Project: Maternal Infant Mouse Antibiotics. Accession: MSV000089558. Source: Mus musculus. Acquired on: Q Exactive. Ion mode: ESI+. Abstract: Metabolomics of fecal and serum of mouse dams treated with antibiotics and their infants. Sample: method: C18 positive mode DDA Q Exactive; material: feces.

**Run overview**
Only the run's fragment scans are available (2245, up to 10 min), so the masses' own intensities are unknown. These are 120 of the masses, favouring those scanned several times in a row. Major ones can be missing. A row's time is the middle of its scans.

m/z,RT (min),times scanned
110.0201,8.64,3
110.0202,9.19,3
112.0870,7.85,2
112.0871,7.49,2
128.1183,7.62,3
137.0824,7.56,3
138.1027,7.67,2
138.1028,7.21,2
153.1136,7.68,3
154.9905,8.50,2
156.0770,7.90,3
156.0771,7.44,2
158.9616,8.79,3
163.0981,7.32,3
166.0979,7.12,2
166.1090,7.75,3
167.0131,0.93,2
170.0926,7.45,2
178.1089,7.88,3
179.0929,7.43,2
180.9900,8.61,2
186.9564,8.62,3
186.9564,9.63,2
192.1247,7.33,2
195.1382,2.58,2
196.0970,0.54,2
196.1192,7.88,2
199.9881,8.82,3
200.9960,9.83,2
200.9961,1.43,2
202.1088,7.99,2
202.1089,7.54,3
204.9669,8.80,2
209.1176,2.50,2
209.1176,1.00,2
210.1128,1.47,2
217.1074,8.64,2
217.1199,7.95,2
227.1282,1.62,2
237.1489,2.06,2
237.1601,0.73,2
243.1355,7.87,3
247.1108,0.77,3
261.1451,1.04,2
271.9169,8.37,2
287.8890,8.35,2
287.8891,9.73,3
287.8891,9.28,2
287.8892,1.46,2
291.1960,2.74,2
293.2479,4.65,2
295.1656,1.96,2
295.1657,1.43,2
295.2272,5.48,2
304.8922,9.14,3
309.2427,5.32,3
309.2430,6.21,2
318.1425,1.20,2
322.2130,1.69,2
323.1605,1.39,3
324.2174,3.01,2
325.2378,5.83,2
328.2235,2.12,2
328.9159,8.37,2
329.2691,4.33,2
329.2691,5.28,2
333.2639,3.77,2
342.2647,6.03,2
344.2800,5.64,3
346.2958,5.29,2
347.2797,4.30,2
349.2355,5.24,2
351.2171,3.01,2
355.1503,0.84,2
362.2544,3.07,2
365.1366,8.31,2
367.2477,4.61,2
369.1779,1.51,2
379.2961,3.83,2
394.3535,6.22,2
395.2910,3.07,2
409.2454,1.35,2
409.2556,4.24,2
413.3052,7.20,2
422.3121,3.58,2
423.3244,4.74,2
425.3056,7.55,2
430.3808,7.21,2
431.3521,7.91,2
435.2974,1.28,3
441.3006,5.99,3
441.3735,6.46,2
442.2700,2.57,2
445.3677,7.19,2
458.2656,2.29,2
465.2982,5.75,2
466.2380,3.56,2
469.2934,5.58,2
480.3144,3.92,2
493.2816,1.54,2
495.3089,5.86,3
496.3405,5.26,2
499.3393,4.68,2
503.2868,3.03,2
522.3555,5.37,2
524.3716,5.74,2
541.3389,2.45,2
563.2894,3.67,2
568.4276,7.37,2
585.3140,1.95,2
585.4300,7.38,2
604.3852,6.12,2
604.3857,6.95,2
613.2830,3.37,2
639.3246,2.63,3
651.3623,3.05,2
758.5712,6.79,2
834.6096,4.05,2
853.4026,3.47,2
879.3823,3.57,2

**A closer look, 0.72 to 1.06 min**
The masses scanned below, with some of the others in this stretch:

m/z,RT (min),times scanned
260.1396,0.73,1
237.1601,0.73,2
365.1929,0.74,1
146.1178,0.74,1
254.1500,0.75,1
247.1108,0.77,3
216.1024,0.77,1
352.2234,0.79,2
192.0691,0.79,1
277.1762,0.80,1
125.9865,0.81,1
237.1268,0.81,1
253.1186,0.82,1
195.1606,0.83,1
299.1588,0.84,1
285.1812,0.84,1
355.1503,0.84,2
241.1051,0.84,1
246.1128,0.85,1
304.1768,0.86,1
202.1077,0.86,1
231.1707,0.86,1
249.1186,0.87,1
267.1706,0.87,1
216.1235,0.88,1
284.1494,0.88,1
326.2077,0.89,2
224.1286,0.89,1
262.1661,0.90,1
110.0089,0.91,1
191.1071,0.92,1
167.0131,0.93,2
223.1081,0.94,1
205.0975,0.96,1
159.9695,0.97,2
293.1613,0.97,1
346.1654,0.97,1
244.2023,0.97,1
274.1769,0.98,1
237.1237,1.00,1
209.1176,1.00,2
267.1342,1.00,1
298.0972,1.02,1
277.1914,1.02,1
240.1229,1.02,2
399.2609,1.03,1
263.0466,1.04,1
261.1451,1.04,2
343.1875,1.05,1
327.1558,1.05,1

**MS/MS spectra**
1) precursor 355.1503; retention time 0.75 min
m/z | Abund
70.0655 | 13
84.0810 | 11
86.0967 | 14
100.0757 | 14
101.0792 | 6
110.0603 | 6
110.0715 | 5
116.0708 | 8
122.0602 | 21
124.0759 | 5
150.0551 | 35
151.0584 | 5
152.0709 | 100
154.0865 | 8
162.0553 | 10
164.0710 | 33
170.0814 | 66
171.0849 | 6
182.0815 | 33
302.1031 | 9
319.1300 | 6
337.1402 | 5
Ion C16H23N2O7+, likely [M+H]+ of C16H22N2O7; structure open. Confidence 0.80.
Peak assignments: m/z 70.0655 C4H8N+; m/z 84.0810 C5H10N+; m/z 86.0967 C5H12N+; m/z 100.0757 C5H10NO+; m/z 110.0603 C6H8NO+; m/z 116.0708 C5H10NO2+; m/z 122.0602 C7H8NO+; m/z 124.0759 C7H10NO+; m/z 150.0551 C8H8NO2+; m/z 152.0709 C8H10NO2+; m/z 154.0865 C8H12NO2+; m/z 162.0553 C9H8NO2+; m/z 164.0710 C9H10NO2+; m/z 170.0814 C8H12NO3+; m/z 182.0815 C9H12NO3+; m/z 302.1031 C16H16NO5+ loss of 2 H2O + NH3; m/z 319.1300 C16H19N2O5+ loss of 2 H2O; m/z 337.1402 C16H21N2O6+ loss of H2O

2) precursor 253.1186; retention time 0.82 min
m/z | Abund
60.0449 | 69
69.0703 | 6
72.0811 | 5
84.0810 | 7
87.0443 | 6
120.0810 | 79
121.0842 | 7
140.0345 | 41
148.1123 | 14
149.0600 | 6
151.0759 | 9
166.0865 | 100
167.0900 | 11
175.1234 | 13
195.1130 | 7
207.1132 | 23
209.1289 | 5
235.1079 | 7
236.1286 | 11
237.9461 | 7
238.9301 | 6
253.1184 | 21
[M+H]+ of C12H16N2O4. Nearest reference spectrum Ser-phe, NC(CO)C(=O)NC(Cc1ccccc1)C(=O)O; the fit is partial, so an isomer is as likely.
Peak assignments: m/z 60.0449 C2H6NO+; m/z 69.0703 C5H9+; m/z 72.0811 C4H10N+; m/z 84.0810 C5H10N+; m/z 120.0810 C8H10N+; m/z 149.0600 C9H9O2+; m/z 166.0865 C9H12NO2+ loss of C3H5NO2; m/z 195.1130 C10H15N2O2+ loss of C2H2O2; m/z 207.1132 C11H15N2O2+ loss of CH2O2; m/z 235.1079 C12H15N2O3+ loss of H2O; m/z 253.1184 precursor

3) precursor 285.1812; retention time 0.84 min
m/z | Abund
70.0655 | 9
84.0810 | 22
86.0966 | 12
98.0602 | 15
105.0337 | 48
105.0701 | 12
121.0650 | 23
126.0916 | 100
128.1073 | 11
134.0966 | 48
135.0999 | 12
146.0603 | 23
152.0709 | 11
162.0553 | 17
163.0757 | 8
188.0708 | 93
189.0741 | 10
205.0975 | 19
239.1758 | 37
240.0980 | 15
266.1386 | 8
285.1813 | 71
The ion is C14H25N2O4+. Confidence 0.92.
Peak assignments: m/z 70.0655 C4H8N+; m/z 84.0810 C5H10N+; m/z 86.0966 C5H12N+; m/z 98.0602 C5H8NO+; m/z 105.0337 C7H5O+; m/z 105.0701 C8H9+; m/z 121.0650 C8H9O+; m/z 126.0916 C7H12NO+; m/z 128.1073 C7H14NO+; m/z 134.0966 C9H12N+; m/z 146.0603 C9H8NO+; m/z 152.0709 C8H10NO2+; m/z 205.0975 C11H13N2O2+; m/z 239.1758 C13H23N2O2+ loss of CH2O2; m/z 285.1813 precursor

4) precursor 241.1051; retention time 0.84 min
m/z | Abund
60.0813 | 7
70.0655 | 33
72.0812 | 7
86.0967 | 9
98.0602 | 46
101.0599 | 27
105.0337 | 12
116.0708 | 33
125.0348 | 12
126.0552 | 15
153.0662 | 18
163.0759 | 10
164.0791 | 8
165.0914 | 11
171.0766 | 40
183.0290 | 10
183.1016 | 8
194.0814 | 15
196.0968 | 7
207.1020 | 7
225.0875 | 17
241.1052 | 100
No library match. Candidate ion formulas, none certain: C8H13N6O3+, score 0.32. Small ions: 171.0766 C7H11N2O3+, 116.0708 C5H10NO2+, 101.0599 C5H9O2+, 98.0602 C5H8NO+, 86.0967 C5H12N+, 72.0812 C4H10N+, 70.0655 C4H8N+, 60.0813 C3H10N+.

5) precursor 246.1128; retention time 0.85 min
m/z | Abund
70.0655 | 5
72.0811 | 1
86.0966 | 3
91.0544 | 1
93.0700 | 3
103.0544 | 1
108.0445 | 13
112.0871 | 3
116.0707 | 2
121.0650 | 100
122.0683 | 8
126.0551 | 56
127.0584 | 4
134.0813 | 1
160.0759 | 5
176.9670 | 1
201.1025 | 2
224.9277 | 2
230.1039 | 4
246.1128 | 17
Best ion formula, uncertain: C14H16NO3+. Confidence 0.83.
Peak assignments: m/z 70.0655 C4H8N+; m/z 108.0445 C6H6NO+; m/z 121.0650 C8H9O+; m/z 126.0551 C6H8NO2+; m/z 160.0759 C10H10NO+ loss of C4H6O2; m/z 246.1128 precursor

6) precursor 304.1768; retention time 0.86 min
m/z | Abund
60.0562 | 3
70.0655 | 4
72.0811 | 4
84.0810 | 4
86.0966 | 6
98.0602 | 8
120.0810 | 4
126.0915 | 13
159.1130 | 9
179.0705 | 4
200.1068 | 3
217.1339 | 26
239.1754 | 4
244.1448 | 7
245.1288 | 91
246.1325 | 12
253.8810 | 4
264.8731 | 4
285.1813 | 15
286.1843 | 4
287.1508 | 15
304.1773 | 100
[M+H]+ of C15H21N5O2; probably N=C(N)NCCCC1NC(=O)C(Cc2ccccc2)NC1=O or a near isomer. Confidence 0.73. Class: Carboxylic acids and derivatives.
Peak assignments: m/z 70.0655 C4H8N+; m/z 72.0811 C4H10N+; m/z 84.0810 C5H10N+; m/z 86.0966 C5H12N+; m/z 98.0602 C5H8NO+; m/z 120.0810 C8H10N+; m/z 126.0915 C7H12NO+; m/z 159.1130 C7H15N2O2+; m/z 217.1339 C13H17N2O+ loss of C2H5N3O; m/z 244.1448 C14H18N3O+ loss of CH4N2O; m/z 245.1288 C14H17N2O2+ loss of CH5N3; m/z 287.1508 C15H19N4O2+ loss of NH3; m/z 304.1773 precursor

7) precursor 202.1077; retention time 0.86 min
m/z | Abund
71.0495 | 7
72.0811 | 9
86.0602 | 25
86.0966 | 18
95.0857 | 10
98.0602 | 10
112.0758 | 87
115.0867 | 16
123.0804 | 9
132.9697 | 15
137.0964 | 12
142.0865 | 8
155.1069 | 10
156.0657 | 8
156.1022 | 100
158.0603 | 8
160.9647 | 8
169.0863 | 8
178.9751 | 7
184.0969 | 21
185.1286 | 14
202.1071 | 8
The ion is C9H16NO4+. Confidence 1.00.
Peak assignments: m/z 71.0495 C4H7O+; m/z 72.0811 C4H10N+; m/z 86.0602 C4H8NO+; m/z 86.0966 C5H12N+; m/z 95.0857 C7H11+; m/z 98.0602 C5H8NO+; m/z 112.0758 C6H10NO+ loss of C3H6O3; m/z 123.0804 C8H11O+ loss of CH5NO3; m/z 142.0865 C7H12NO2+ loss of C2H4O2; m/z 156.0657 C7H10NO3+ loss of C2H6O; m/z 156.1022 C8H14NO2+ loss of CH2O2; m/z 184.0969 C9H14NO3+ loss of H2O; m/z 202.1071 precursor

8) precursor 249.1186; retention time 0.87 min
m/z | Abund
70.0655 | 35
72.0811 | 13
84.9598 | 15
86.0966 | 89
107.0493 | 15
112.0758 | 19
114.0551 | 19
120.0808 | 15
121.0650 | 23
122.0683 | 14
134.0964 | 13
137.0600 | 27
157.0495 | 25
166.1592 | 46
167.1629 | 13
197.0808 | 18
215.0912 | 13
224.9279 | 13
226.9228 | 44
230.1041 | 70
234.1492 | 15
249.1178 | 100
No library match. No formula scored well. Small ions: 134.0964 C9H12N+, 120.0808 C8H10N+, 114.0551 C5H8NO2+, 70.0655 C4H8N+.

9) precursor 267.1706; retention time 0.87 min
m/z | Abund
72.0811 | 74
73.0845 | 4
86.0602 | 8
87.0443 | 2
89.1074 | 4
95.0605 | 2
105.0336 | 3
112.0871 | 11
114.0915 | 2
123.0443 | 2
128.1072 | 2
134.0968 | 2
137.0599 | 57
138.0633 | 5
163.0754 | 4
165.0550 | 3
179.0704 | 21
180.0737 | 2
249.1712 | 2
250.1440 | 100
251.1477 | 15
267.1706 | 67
Likely COc1cc(CCC(=O)NCCCCN)ccc1O (C14H22N2O3, [M+H]+). Confidence 0.75.
Peak assignments: m/z 72.0811 C4H10N+ from *CCCCN; m/z 86.0602 C4H8NO+; m/z 137.0599 C8H9O2+ from *Cc1ccc(O)c(OC)c1; m/z 179.0704 C10H11O3+ from *C(=O)CCc1ccc(O)c(OC)c1; m/z 250.1440 C14H20NO3+ loss of NH3; m/z 267.1706 precursor
Possible structures for C14H22N2O3 [M+H]+ (probability): COc1cc(CCC(=O)NCCCCN)ccc1O (0.75); not listed (0.25)

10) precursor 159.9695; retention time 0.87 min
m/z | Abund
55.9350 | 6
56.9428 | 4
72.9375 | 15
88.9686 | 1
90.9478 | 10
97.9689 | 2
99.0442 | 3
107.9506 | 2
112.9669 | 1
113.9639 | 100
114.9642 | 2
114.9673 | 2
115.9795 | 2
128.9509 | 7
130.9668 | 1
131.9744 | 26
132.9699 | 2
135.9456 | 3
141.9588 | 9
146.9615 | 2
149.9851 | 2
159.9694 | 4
Reads as inorganic or metal-containing ion. Confidence 0.80.

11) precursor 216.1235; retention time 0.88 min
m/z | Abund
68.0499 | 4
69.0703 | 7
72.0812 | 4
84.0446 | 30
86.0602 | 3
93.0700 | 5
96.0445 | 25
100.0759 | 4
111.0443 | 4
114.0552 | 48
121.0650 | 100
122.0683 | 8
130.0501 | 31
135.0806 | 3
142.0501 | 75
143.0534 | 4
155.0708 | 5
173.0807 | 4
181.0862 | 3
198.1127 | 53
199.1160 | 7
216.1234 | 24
Ion C10H18NO4+, likely [M+H]+ of C10H17NO4; structure open. Confidence 0.97.
Peak assignments: m/z 69.0703 C5H9+; m/z 72.0812 C4H10N+; m/z 84.0446 C4H6NO+; m/z 93.0700 C7H9+; m/z 96.0445 C5H6NO+; m/z 100.0759 C5H10NO+; m/z 114.0552 C5H8NO2+; m/z 121.0650 C8H9O+; m/z 130.0501 C5H8NO3+ loss of C5H10O; m/z 142.0501 C6H8NO3+ loss of C4H10O; m/z 155.0708 C8H11O3+ loss of C2H7NO; m/z 173.0807 C8H13O4+ loss of C2H5N; m/z 198.1127 C10H16NO3+ loss of H2O; m/z 216.1234 precursor
Possible structures for C10H17NO4 [M+H]+ (probability): CC(C)(O)CCN1C(=O)CCC1C(=O)O (0.42); not listed (0.58)

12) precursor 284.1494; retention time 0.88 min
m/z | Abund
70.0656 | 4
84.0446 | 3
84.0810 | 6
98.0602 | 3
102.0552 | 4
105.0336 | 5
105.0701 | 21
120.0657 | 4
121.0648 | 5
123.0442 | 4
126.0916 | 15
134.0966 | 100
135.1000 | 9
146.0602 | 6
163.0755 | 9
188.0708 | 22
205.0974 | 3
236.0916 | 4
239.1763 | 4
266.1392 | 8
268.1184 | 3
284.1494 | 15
Ion C14H22NO5+, likely [M+H]+ of C14H21NO5; structure open. Confidence 0.72.
Peak assignments: m/z 84.0810 C5H10N+; m/z 105.0336 C7H5O+; m/z 105.0701 C8H9+; m/z 120.0657 C4H10NO3+; m/z 121.0648 C8H9O+; m/z 126.0916 C7H12NO+; m/z 134.0966 C9H12N+; m/z 146.0602 C9H8NO+; m/z 163.0755 C10H11O2+; m/z 188.0708 C11H10NO2+; m/z 236.0916 C12H14NO4+; m/z 266.1392 C14H20NO4+ loss of H2O; m/z 284.1494 precursor

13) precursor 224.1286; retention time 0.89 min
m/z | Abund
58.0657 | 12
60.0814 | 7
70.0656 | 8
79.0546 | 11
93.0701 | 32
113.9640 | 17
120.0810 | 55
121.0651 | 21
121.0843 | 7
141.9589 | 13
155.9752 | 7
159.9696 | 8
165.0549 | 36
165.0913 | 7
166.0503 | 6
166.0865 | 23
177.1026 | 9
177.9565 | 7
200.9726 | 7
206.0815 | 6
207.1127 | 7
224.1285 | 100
The ion is C12H18NO3+. This scan alone may not settle the call. Confidence 0.95.
Peak assignments: m/z 58.0657 C3H8N+; m/z 60.0814 C3H10N+; m/z 70.0656 C4H8N+; m/z 79.0546 C6H7+; m/z 93.0701 C7H9+; m/z 120.0810 C8H10N+; m/z 121.0651 C8H9O+; m/z 165.0549 C9H9O3+ loss of C3H9N; m/z 165.0913 C10H13O2+ loss of C2H5NO; m/z 166.0503 C8H8NO3+ loss of C4H10; m/z 166.0865 C9H12NO2+ loss of C3H6O; m/z 224.1285 precursor

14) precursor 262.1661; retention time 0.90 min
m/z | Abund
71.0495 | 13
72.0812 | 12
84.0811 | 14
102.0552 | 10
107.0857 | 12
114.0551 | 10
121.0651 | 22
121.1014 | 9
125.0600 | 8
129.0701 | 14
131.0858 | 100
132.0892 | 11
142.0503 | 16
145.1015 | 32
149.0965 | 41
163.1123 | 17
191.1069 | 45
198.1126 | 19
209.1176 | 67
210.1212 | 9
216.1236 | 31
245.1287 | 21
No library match. No formula scored well. Neutral losses: C2H6O to 216.1236. Small ions: 114.0551 C5H8NO2+, 102.0552 C4H8NO2+, 84.0811 C5H10N+, 72.0812 C4H10N+, 71.0495 C4H7O+.

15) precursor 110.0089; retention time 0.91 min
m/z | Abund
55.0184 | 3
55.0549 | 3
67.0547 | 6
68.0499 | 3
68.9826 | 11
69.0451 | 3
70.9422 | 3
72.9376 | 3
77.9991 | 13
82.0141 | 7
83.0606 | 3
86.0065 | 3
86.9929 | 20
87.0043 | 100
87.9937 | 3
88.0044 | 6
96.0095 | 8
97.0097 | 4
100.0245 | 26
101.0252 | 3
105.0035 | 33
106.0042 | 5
Reads as magnesium adduct ion (MgC3H4NO2+). Confidence 0.94.

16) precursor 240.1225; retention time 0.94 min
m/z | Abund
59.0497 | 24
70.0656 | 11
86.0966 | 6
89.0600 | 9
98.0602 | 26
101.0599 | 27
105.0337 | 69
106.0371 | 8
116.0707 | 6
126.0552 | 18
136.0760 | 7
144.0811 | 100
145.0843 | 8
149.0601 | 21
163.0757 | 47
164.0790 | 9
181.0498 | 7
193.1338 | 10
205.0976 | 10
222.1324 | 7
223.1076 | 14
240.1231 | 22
Best ion formula, uncertain: C12H18NO4+. This scan alone may not settle the call. Confidence 0.73.
Peak assignments: m/z 59.0497 C3H7O+; m/z 70.0656 C4H8N+; m/z 86.0966 C5H12N+; m/z 89.0600 C4H9O2+; m/z 98.0602 C5H8NO+; m/z 101.0599 C5H9O2+; m/z 105.0337 C7H5O+; m/z 116.0707 C5H10NO2+; m/z 126.0552 C6H8NO2+; m/z 136.0760 C8H10NO+; m/z 144.0811 C10H10N+; m/z 149.0601 C9H9O2+ loss of C3H9NO2; m/z 163.0757 C10H11O2+ loss of C2H7NO2; m/z 181.0498 C9H9O4+ loss of C3H9N; m/z 240.1231 precursor

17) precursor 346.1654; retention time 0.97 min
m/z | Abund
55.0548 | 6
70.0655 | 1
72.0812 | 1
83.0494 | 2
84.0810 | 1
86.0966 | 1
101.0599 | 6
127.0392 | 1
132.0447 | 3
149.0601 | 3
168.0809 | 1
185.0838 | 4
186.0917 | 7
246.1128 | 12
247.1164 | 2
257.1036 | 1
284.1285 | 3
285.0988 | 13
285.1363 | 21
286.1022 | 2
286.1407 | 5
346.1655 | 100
Best ion formula, uncertain: C19H24NO5+. This scan alone may not settle the call. Confidence 0.73.
Peak assignments: m/z 55.0548 C4H7+; m/z 70.0655 C4H8N+; m/z 72.0812 C4H10N+; m/z 83.0494 C5H7O+; m/z 84.0810 C5H10N+; m/z 86.0966 C5H12N+; m/z 101.0599 C5H9O2+; m/z 127.0392 C6H7O3+; m/z 132.0447 C8H6NO+; m/z 149.0601 C9H9O2+; m/z 168.0809 C12H10N+; m/z 185.0838 C12H11NO+•; m/z 186.0917 C12H12NO+; m/z 246.1128 C14H16NO3+; m/z 284.1285 C17H18NO3+ loss of C2H6O2; m/z 285.1363 C17H19NO3+•; m/z 346.1655 precursor

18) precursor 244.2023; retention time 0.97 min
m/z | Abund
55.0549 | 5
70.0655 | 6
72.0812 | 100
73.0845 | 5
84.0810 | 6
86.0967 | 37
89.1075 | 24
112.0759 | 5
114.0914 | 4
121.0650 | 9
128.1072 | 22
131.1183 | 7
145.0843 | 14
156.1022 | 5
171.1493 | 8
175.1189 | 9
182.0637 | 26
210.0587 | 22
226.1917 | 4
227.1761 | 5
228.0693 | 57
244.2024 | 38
Ion C12H26N3O2+, likely [M+H]+ of C12H25N3O2; structure open. Confidence 0.90. Class: Carboxylic acids and derivatives.
Peak assignments: m/z 55.0549 C4H7+; m/z 70.0655 C4H8N+; m/z 72.0812 C4H10N+; m/z 84.0810 C5H10N+; m/z 86.0967 C5H12N+; m/z 89.1075 C4H13N2+; m/z 112.0759 C6H10NO+; m/z 114.0914 C6H12NO+; m/z 121.0650 C8H9O+; m/z 128.1072 C7H14NO+; m/z 131.1183 C6H15N2O+; m/z 156.1022 C8H14NO2+ loss of C4H12N2; m/z 171.1493 C9H19N2O+ loss of C3H7NO; m/z 227.1761 C12H23N2O2+ loss of NH3; m/z 244.2024 precursor
Possible structures for C12H25N3O2 [M+H]+ (probability): CC(=O)NC(CC(C)C)C(=O)NCCCCN (in silico) (0.12); CCC(C)C(NC(C)=O)C(=O)NCCCCN (in silico) (0.06); not listed (0.82)

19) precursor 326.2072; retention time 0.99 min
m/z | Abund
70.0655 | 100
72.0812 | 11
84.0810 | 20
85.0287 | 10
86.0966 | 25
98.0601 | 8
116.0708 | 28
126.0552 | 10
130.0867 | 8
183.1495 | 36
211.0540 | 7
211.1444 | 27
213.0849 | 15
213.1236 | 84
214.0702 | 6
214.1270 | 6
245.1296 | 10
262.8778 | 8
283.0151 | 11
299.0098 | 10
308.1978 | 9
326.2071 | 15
Tentatively Ile-Pro-Pro, CCC(C)C(N)C(=O)N1CCCC1C(=O)N1CCCC1C(=O)O or a related isomer (C16H27N3O4, [M+H]+). Confidence 0.53.
Peak assignments: m/z 70.0655 C4H8N+; m/z 72.0812 C4H10N+; m/z 84.0810 C5H10N+; m/z 85.0287 C4H5O2+; m/z 86.0966 C5H12N+; m/z 98.0601 C5H8NO+; m/z 116.0708 C5H10NO2+; m/z 126.0552 C6H8NO2+; m/z 130.0867 C6H12NO2+; m/z 183.1495 C10H19N2O+; m/z 211.1444 C11H19N2O2+; m/z 213.1236 C10H17N2O3+; m/z 245.1296 C14H17N2O2+; m/z 308.1978 C16H26N3O3+ loss of H2O; m/z 326.2071 precursor

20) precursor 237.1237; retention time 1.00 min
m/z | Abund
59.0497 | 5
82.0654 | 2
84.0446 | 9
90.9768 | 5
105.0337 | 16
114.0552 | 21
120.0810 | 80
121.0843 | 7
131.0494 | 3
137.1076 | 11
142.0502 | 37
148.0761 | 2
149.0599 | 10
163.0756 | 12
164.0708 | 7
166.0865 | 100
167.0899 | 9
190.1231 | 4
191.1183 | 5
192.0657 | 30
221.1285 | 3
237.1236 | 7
Level 3: C12H16N2O3 | [M+H]+ | Ala-phe or isomer | CC(N)C(=O)NC(Cc1ccccc1)C(=O)O.
Peak assignments: m/z 120.0810 C8H10N+; m/z 131.0494 C9H7O+; m/z 149.0599 C9H9O2+ loss of C3H8N2O; m/z 166.0865 C9H12NO2+ loss of C3H5NO; m/z 191.1183 C11H15N2O+ loss of CH2O2; m/z 237.1236 precursor

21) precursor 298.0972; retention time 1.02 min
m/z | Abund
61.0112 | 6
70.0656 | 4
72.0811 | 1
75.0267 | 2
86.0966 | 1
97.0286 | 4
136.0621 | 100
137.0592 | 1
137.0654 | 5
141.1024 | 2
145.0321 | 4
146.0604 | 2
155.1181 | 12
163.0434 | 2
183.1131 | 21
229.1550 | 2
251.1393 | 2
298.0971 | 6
Tentative: 5'-methylthioadenosine (C11H15N5O3S, [M+H]+), CSCC1OC(n2cnc3c(N)ncnc32)C(O)C1O, or a close isomer.
Peak assignments: m/z 61.0112 C2H5S+; m/z 75.0267 C3H7S+; m/z 97.0286 C5H5O2+; m/z 136.0621 C5H6N5+; m/z 145.0321 C6H9O2S+; m/z 163.0434 C6H11O3S+; m/z 298.0971 precursor

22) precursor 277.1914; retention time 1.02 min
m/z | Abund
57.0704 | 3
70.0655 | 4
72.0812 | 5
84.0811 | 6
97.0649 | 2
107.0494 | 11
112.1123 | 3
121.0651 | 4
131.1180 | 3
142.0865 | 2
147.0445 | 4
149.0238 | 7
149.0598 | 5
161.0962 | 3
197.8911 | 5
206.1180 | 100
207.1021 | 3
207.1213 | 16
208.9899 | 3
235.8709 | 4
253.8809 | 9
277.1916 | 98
Ion C16H25N2O2+, likely [M+H]+ of C16H24N2O2; structure open. This scan alone may not settle the call. Confidence 0.77.
Peak assignments: m/z 72.0812 C4H10N+; m/z 84.0811 C5H10N+; m/z 107.0494 C7H7O+; m/z 149.0598 C9H9O2+; m/z 206.1180 C12H16NO2+ loss of C4H9N; m/z 277.1916 precursor

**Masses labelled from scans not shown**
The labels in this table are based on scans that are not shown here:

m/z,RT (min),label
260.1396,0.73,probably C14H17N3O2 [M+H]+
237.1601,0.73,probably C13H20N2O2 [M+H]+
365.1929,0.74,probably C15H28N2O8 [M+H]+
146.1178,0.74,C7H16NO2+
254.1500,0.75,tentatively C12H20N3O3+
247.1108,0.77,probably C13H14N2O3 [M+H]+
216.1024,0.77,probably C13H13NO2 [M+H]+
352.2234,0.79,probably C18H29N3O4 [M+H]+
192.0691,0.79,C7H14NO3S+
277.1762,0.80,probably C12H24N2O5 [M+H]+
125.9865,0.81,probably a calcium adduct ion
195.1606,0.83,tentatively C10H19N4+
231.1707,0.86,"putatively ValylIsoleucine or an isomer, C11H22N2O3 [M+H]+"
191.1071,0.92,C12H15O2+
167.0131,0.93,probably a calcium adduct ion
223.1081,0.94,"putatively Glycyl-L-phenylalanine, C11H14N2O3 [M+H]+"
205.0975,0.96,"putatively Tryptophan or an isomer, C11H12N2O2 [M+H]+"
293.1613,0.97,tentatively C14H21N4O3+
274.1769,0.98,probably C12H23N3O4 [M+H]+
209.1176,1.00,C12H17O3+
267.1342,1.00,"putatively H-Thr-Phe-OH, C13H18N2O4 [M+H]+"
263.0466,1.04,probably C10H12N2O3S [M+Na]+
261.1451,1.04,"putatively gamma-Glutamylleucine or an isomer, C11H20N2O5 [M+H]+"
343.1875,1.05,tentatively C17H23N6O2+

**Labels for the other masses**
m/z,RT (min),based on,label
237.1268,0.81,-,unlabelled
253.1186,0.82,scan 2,"tentatively Ser-phe or an isomer, C12H16N2O4 [M+H]+"
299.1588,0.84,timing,probably [M+Na]+ of the molecule that gives 277.1762 (C12H24N2O5)
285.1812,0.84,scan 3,C14H25N2O4+
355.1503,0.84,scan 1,probably C16H22N2O7 [M+H]+
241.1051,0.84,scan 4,unlabelled
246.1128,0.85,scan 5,tentatively C14H16NO3+
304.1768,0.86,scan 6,"likely N=C(N)NCCCC1NC(=O)C(Cc2ccccc2)NC1=O or an isomer, C15H21N5O2 [M+H]+"
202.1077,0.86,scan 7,C9H16NO4+
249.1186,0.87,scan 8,unlabelled
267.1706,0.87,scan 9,"likely COc1cc(CCC(=O)NCCCCN)ccc1O, C14H22N2O3 [M+H]+"
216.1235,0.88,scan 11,probably C10H17NO4 [M+H]+
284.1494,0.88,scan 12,probably C14H21NO5 [M+H]+
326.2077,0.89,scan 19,"tentatively Ile-Pro-Pro or an isomer, C16H27N3O4 [M+H]+"
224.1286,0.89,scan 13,probably C12H18NO3+
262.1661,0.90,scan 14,unlabelled
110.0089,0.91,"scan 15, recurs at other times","probably a magnesium adduct ion (perhaps background, or a peak's tail)"
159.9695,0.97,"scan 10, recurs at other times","probably an inorganic or metal-containing ion (perhaps background, or a peak's tail)"
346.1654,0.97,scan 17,tentatively C19H24NO5+
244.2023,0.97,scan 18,probably C12H25N3O2 [M+H]+
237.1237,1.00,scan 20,"tentatively Ala-phe or an isomer, C12H16N2O3 [M+H]+"
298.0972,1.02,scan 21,"tentatively 5'-methylthioadenosine or an isomer, C11H15N5O3S [M+H]+"
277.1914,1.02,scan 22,probably C16H24N2O2 [M+H]+
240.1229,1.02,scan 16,tentatively C12H18NO4+
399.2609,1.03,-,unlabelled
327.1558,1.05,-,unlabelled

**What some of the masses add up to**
- At 0.80 min, 2 masses probably come from one molecule, C12H24N2O5: 277.1762 [M+H]+ and 299.1588 [M+Na]+.